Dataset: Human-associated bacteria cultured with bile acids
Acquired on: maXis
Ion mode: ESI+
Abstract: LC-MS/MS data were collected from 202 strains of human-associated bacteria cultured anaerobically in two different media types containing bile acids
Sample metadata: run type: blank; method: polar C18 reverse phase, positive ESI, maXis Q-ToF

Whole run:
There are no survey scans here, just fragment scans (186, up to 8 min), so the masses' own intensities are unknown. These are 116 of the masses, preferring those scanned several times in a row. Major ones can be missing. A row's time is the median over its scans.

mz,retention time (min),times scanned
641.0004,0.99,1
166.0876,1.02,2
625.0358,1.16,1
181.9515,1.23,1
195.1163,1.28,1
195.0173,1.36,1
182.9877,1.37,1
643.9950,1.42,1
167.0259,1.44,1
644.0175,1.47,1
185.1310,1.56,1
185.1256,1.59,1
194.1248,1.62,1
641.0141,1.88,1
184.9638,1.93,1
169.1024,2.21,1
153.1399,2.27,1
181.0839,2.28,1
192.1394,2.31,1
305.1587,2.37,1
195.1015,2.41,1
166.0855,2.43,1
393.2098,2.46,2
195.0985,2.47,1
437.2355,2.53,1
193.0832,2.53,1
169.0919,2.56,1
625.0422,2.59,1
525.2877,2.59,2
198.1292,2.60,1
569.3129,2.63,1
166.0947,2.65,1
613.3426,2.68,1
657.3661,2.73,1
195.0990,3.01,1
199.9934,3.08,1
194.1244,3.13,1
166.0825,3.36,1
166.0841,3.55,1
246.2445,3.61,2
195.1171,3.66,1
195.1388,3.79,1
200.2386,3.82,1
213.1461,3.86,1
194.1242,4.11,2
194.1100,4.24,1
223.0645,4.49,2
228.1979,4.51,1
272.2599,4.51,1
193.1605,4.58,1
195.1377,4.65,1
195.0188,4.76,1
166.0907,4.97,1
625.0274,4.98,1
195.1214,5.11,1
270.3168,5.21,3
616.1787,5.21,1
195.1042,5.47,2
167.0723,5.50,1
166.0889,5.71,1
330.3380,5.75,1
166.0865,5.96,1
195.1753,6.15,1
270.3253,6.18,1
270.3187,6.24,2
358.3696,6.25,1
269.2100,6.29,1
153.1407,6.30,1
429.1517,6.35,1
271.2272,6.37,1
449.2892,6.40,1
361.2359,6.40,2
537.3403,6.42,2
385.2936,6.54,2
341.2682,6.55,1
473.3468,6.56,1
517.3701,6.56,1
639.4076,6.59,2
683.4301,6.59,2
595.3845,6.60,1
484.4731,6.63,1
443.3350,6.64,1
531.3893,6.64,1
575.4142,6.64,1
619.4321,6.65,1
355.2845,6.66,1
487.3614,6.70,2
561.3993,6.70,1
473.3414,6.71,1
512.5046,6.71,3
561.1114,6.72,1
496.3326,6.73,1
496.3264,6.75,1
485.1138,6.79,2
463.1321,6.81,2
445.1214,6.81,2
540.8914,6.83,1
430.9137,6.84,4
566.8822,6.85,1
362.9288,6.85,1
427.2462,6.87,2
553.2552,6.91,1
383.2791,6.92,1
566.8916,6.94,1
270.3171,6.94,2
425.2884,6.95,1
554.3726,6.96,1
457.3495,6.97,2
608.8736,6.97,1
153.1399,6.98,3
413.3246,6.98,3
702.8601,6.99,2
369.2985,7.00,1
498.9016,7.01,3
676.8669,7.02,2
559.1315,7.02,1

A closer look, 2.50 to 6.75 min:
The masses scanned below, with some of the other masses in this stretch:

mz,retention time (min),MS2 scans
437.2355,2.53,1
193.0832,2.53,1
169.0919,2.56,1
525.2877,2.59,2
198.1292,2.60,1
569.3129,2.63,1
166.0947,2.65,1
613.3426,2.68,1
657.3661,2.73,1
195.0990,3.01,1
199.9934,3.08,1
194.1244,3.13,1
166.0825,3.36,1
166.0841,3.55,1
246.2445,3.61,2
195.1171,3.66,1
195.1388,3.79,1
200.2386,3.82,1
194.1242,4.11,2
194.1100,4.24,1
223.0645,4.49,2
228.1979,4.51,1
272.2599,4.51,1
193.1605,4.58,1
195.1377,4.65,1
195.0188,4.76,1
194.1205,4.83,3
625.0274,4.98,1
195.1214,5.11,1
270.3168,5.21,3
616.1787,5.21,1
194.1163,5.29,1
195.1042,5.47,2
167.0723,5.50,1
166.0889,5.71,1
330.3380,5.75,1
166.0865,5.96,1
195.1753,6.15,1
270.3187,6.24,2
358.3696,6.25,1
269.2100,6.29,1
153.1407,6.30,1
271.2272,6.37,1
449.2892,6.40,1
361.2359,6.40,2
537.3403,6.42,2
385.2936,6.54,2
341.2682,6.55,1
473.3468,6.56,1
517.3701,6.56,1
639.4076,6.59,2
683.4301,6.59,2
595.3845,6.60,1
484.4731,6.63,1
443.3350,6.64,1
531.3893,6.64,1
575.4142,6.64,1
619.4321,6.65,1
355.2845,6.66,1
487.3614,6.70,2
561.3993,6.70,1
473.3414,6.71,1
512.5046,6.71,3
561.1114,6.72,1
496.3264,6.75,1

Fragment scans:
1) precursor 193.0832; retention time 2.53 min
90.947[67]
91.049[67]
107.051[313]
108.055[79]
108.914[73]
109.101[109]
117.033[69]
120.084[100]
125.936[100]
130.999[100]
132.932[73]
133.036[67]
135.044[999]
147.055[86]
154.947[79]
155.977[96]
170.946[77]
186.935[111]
Tentative composition C9H14NaO3+. A better scan would help confirm this.

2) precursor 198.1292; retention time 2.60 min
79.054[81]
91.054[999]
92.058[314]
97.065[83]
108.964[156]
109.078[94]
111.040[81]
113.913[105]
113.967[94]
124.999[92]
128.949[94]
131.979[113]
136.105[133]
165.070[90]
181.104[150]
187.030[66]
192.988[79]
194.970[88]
Composition C14H16N+; not identified further. A better scan would help confirm this.
Assigned peaks:
  79.054 C6H7+
  91.054 C7H7+

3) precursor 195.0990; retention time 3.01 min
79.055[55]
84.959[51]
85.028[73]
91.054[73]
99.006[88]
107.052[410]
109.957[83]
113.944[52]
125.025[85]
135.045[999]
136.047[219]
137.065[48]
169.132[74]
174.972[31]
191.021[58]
Low-mass fragments fit 85.028 C4H5O2+.

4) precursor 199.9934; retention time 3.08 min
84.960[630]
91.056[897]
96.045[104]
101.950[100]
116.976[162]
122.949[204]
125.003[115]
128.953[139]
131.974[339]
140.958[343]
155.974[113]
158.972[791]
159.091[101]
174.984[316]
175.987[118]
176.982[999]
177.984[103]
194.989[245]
Reads as inorganic or metal-containing ion.

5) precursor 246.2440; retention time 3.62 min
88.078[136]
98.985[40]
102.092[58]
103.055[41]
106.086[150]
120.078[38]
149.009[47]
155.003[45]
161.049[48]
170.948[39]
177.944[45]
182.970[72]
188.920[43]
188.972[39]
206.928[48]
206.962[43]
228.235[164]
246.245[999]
Low-mass fragments fit 106.086 C4H12NO2+, 102.092 C5H12NO+.

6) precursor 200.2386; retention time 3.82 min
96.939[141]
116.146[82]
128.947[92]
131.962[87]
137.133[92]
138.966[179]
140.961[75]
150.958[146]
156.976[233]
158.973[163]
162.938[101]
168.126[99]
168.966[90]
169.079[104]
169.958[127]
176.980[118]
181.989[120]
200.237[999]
Tentative composition C13H30N+. A better scan would help confirm this. Much of the strong signal is not assigned to this ion.

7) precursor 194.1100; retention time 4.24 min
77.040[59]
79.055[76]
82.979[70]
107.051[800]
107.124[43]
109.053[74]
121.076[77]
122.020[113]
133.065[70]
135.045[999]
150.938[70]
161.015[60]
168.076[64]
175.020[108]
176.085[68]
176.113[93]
No confident match or formula.

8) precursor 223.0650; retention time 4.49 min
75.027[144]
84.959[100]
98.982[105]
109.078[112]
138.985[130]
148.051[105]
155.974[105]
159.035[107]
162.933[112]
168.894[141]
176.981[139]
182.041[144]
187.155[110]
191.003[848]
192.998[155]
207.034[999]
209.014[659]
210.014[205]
Tentative composition C9H19S3+. A better scan would help confirm this. Much of the strong signal is not assigned to this ion.

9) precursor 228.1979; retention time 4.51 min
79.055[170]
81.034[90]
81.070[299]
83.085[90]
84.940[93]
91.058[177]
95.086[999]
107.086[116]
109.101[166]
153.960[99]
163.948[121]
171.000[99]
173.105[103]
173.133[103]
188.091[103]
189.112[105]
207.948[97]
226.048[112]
Low-mass fragments fit 95.086 C7H11+.

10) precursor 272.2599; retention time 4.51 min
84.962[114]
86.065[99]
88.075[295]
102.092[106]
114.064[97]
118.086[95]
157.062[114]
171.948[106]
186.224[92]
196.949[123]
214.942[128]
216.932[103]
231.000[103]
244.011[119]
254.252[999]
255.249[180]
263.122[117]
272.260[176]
Composition C16H34NO2+; not identified further. A better scan would help confirm this.

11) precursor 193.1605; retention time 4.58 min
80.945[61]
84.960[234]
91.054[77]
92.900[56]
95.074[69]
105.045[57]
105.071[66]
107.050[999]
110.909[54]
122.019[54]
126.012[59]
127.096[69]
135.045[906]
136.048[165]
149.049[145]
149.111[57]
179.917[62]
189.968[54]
Low-mass fragments fit 105.071 C8H9+, 91.054 C7H7+.

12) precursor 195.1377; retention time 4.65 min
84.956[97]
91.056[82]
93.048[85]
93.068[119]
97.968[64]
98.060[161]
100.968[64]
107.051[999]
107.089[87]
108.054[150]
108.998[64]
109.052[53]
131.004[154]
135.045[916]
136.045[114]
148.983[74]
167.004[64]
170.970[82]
Tentative composition C12H19O2+. A better scan would help confirm this. Much of the strong signal is not assigned to this ion.

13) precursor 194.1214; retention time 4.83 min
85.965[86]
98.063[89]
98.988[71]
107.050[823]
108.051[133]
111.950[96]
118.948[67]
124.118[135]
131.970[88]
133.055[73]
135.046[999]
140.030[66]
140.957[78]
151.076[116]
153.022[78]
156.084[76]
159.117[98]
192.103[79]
Unknown.

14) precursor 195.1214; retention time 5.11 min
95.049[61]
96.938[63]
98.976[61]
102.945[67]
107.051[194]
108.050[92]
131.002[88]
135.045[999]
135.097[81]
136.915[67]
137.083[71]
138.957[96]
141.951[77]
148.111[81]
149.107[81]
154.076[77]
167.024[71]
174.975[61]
Tentative composition C11H16NO2+. What was isolated is the M+1 isotope of that ion.

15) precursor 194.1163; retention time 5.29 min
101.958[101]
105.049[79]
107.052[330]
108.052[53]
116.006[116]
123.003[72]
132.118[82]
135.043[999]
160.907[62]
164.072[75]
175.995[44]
Composition C11H16NO2+; not identified further. A better scan would help confirm this.
Chance of each structure for C11H16NO2 [M]+:
  (4-carboxyphenyl)methyl-trimethylazanium, C[N+](C)(C)Cc1ccc(C(=O)O)cc1 0.24
  other 0.76
Assigned peaks:
  135.043 C8H7O2+ (C3H9N lost)

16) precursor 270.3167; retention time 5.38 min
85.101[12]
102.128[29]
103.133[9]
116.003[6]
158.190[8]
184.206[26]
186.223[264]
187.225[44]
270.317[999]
Composition C18H40N+; not identified further. A better scan would help confirm this.

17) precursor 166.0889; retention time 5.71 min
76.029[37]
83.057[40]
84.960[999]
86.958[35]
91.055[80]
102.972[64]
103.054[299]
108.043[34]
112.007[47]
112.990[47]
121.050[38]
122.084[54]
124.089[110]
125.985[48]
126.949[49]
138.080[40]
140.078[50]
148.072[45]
Unassigned.

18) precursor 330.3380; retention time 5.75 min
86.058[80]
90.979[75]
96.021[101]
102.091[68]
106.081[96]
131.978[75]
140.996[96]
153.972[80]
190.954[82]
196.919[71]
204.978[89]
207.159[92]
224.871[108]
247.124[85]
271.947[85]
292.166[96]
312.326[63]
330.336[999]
Tentative composition C20H44NO2+. A better scan would help confirm this.

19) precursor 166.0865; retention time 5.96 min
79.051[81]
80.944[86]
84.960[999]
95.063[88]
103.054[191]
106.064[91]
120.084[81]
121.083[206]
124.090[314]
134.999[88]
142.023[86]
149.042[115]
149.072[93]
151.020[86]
Composition C9H12NO2+; not identified further. Much of the strong signal is not assigned to this ion.

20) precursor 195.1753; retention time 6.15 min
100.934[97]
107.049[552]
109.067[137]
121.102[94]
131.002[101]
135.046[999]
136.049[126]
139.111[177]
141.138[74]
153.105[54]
Likely formula C13H22O ([M+H]+, ion C13H23O+). Much of the strong signal is not assigned to this ion.

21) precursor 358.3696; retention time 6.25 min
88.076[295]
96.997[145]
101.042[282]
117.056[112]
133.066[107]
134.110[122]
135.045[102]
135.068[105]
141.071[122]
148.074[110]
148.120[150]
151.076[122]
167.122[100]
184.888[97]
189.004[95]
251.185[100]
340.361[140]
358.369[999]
Tentative composition C22H48NO2+. A better scan would help confirm this.

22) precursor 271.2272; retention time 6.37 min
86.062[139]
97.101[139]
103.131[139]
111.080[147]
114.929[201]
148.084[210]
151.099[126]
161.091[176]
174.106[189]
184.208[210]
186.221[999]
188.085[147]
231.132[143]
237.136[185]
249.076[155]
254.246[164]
Low-mass fragments fit 97.101 C7H13+.

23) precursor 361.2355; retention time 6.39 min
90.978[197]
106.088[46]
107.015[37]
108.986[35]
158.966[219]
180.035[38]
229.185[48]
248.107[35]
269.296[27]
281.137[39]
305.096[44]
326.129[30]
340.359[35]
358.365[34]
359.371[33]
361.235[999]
Tentative composition C20H34NaO4+. A better scan would help confirm this.

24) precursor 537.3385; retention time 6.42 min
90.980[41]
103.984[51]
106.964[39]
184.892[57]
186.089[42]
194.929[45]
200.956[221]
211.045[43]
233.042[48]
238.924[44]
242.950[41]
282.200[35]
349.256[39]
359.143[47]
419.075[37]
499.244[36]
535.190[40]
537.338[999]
Tentative composition C28H50NaO8+. A better scan would help confirm this.

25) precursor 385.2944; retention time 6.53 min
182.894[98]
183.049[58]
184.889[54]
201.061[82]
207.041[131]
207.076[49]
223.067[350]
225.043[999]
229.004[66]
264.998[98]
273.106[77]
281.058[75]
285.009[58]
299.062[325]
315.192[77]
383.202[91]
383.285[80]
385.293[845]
Reads as siloxane background ion. A better scan would help confirm this.

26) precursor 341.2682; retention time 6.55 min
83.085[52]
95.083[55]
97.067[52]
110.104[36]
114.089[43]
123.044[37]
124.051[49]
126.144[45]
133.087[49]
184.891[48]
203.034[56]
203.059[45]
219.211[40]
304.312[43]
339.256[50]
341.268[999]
Tentative composition C20H37O4+. A better scan would help confirm this.

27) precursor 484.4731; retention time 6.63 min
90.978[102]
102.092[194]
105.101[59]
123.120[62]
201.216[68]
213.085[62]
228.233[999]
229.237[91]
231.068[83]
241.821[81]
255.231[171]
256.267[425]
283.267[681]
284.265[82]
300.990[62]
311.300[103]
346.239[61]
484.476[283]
Composition C30H62NO3+; not identified further. A better scan would help confirm this.
Assigned peaks:
  102.092 C5H12NO+
  228.233 C14H30NO+
  255.231 C16H31O2+
  484.476 C30H62NO3+ precursor

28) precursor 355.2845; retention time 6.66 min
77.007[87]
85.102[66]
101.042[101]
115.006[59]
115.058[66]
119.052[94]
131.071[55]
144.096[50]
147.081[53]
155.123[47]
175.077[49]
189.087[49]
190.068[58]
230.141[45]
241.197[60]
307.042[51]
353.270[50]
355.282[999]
Low-mass fragments fit 131.071 C6H11O3+, 85.102 C6H13+.

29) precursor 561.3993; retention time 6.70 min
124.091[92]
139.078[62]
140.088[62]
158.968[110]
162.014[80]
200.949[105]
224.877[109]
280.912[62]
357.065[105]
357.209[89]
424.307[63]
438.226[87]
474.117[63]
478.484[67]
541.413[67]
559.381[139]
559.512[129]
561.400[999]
Tentative composition C28H58NaO9+. A better scan would help confirm this.

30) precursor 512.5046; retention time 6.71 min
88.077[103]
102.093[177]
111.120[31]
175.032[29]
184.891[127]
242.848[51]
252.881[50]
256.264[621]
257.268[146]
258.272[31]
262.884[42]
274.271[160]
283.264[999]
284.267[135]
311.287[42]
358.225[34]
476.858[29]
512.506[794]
Tentative composition C32H66NO3+. A better scan would help confirm this.
Assigned peaks:
  256.264 C16H34NO+
  283.264 C18H35O2+
  512.506 C32H66NO3+ precursor

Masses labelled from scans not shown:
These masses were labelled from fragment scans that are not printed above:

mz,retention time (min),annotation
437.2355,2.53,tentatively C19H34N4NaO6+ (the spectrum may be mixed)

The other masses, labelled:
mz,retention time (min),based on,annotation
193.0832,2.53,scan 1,tentatively C9H14NaO3+
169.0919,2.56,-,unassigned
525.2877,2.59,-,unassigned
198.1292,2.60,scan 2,probably C14H16N+
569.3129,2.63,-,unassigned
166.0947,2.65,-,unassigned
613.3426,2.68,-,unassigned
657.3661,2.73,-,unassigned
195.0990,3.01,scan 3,unassigned
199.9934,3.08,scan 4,probably an inorganic or metal-containing ion
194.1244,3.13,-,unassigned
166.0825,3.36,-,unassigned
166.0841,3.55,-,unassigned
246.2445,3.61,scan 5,unassigned
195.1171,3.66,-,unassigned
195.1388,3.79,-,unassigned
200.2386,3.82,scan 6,tentatively C13H30N+ (the spectrum may be mixed)
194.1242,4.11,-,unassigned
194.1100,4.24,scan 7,unassigned
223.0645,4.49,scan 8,tentatively C9H19S3+ (the spectrum may be mixed)
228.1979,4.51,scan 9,unassigned
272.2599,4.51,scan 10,probably C16H34NO2+
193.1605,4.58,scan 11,unassigned
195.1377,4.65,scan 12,tentatively C12H19O2+ (the spectrum may be mixed)
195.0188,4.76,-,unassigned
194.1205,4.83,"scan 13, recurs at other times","unassigned (perhaps background, or a peak's tail)"
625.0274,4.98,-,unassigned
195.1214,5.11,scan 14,perhaps an isotope peak of C11H16NO2+
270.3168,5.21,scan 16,probably C18H40N+
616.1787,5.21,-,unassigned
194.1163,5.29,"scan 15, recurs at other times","probably C11H16NO2+ (perhaps background, or a peak's tail)"
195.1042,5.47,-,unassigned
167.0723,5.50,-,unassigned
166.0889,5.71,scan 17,unassigned
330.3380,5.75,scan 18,tentatively C20H44NO2+
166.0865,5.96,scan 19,probably C9H12NO2+ (the spectrum may be mixed)
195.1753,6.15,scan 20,probably C13H22O [M+H]+ (the spectrum may be mixed)
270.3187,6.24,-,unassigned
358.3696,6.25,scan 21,tentatively C22H48NO2+
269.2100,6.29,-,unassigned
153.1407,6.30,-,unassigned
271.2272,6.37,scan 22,unassigned
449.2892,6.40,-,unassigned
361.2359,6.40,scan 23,tentatively C20H34NaO4+
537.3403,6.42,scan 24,tentatively C28H50NaO8+
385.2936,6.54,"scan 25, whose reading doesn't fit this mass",unassigned
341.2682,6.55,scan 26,tentatively C20H37O4+
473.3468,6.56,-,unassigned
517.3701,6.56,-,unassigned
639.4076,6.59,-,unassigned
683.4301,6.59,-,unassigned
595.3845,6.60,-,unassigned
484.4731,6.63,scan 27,probably C30H62NO3+
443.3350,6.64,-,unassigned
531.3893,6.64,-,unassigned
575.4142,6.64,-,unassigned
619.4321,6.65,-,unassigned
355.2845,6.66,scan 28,unassigned
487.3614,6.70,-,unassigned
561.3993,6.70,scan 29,tentatively C28H58NaO9+
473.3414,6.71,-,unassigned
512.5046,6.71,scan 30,tentatively C32H66NO3+
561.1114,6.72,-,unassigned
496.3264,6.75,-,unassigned